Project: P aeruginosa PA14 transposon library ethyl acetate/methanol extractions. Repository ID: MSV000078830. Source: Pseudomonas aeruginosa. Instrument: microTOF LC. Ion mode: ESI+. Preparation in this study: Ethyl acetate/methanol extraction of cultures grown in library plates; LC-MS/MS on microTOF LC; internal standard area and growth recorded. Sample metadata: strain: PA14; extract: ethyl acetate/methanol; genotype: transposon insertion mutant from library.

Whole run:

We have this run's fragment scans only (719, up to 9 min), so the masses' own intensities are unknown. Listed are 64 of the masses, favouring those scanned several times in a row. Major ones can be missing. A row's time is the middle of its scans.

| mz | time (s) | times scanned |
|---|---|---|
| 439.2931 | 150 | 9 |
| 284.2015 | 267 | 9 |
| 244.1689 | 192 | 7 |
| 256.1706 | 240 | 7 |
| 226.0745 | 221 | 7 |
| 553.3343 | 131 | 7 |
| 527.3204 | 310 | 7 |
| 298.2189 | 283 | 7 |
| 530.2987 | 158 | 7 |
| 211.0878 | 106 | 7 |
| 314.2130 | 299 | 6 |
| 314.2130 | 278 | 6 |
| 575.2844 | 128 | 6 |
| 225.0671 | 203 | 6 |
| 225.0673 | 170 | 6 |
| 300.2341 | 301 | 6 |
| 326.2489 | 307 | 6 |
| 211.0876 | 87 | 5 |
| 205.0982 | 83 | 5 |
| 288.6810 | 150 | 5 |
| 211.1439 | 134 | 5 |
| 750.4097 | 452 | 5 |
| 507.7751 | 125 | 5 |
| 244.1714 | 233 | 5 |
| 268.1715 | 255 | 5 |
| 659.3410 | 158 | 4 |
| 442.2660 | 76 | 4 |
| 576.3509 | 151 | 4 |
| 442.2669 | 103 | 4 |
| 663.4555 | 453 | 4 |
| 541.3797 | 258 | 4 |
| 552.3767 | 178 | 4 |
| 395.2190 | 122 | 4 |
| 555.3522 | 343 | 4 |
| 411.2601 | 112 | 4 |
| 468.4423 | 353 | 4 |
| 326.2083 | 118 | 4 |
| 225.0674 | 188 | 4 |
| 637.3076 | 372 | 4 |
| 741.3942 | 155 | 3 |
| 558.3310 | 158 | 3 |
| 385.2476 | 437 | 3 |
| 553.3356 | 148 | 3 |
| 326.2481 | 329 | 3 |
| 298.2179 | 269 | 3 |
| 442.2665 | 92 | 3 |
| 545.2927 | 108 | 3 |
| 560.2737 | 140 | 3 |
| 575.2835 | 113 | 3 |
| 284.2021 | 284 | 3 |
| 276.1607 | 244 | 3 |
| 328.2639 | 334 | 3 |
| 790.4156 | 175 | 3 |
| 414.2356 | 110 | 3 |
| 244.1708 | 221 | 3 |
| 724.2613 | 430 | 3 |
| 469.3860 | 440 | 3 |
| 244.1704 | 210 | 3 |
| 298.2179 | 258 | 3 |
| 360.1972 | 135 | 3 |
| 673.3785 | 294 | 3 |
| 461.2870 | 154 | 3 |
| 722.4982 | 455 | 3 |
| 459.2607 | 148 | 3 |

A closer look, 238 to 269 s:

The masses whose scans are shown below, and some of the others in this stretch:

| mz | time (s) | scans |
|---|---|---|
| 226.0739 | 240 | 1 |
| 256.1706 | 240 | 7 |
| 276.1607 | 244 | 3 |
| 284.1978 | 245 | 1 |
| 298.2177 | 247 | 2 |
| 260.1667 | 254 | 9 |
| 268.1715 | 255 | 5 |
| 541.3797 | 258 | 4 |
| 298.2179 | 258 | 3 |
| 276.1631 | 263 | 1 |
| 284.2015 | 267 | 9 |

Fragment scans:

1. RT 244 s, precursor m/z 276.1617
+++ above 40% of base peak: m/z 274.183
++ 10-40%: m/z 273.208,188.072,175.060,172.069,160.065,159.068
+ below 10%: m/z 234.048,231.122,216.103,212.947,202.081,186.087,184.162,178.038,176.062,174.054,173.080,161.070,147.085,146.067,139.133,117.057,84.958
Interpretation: Composition C16H22NO3+; not identified further. A better scan would help confirm this. Much of the strong signal is not assigned to this ion.

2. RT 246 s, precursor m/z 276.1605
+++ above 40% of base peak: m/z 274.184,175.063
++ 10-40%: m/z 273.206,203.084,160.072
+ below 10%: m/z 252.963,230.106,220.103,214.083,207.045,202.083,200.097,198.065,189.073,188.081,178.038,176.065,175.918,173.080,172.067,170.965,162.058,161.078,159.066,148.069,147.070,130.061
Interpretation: Likely formula C16H21NO3 ([M+H]+, ion C16H22NO3+). Much of the strong signal is not assigned to this ion.

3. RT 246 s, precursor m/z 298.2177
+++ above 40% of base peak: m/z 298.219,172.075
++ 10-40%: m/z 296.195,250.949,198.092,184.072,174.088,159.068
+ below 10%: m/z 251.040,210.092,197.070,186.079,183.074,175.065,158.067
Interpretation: Likely formula C20H27NO ([M+H]+, ion C20H28NO+).
Ranked candidates for C20H27NO [M+H]+: 2-[(Z)-undec-4-enyl]-1H-quinolin-4-one, CCCCCCC=CCCCc1cc(=O)c2ccccc2[nH]1, p=24%; 2-undec-3-enyl-1H-quinolin-4-one, CCCCCCCC=CCCc1cc(=O)c2ccccc2[nH]1, p=4%; something else, p=72%
Fragment ions: 172.075 C11H10NO+; 198.092 C13H12NO+; 298.219 precursor

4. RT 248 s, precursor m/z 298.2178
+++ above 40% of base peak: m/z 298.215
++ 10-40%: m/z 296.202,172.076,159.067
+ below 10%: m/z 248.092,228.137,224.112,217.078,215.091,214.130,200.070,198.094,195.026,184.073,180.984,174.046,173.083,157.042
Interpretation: Tentatively CCCCCCCCC=CCc1cc(=O)c2ccccc2[nH]1 or a related isomer (C20H27NO, [M+H]+). Class: Quinolines and derivatives.
Fragment ions: 172.076 C11H10NO+; 228.137 C15H18NO+; 298.215 precursor

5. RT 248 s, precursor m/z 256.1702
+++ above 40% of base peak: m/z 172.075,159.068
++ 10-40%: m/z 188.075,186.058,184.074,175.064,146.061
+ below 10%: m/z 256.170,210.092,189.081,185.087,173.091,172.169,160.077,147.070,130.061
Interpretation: Likely calcium adduct ion: CaC13H28O2+.

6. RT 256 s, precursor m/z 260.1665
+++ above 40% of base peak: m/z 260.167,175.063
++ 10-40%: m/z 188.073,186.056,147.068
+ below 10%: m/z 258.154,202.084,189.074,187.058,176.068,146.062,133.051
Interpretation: Likely formula C16H21NO2 ([M+H]+, ion C16H22NO2+).
Ranked candidates for C16H21NO2 [M+H]+: 2-heptyl-3-hydroxy-4(1H)-Quinolone, CCCCCCCc1nc2ccccc2c(O)c1O, p=38%; something else, p=62%
Fragment ions: 146.062 C9H8NO+; 202.084 C12H12NO2+; 260.167 precursor

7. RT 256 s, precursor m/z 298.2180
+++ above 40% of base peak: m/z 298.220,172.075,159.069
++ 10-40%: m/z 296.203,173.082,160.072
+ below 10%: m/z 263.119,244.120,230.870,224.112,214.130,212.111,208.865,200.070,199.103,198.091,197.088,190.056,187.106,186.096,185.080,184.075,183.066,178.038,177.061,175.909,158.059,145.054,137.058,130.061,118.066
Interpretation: Tentatively CCCCCCCCC=CCc1cc(=O)c2ccccc2[nH]1 or a related isomer (C20H27NO, [M+H]+). Class: Quinolines and derivatives.
Fragment ions: 118.066 C8H8N+; 158.059 C10H8NO+; 172.075 C11H10NO+; 184.075 C12H10NO+; 198.091 C13H12NO+; 298.220 precursor

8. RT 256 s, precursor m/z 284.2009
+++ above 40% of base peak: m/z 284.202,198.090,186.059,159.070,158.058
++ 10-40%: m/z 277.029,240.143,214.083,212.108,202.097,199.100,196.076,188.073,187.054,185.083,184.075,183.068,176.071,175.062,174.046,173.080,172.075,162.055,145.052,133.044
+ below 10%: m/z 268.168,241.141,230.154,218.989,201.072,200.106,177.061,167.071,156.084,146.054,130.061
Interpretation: Tentative composition C19H26NO+. A better scan would help confirm this. Much of the strong signal is not assigned to this ion.

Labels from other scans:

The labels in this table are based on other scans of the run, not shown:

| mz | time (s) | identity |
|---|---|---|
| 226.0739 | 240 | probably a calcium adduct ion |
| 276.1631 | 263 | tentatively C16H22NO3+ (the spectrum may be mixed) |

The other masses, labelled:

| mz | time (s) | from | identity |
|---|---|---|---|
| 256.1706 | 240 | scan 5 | probably a calcium adduct ion |
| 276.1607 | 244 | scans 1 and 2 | probably C16H21NO3 [M+H]+ (the spectrum may be mixed) |
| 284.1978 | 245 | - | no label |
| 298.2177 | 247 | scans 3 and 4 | tentatively CCCCCCCCC=CCc1cc(=O)c2ccccc2[nH]1 or an isomer, C20H27NO [M+H]+ |
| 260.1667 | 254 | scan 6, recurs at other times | probably C16H21NO2 [M+H]+ (perhaps background, or a peak's tail) |
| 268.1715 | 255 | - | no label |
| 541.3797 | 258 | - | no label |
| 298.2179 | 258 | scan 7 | tentatively CCCCCCCCC=CCc1cc(=O)c2ccccc2[nH]1 or an isomer, C20H27NO [M+H]+ |
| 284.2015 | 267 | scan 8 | tentatively C19H26NO+ (the spectrum may be mixed) |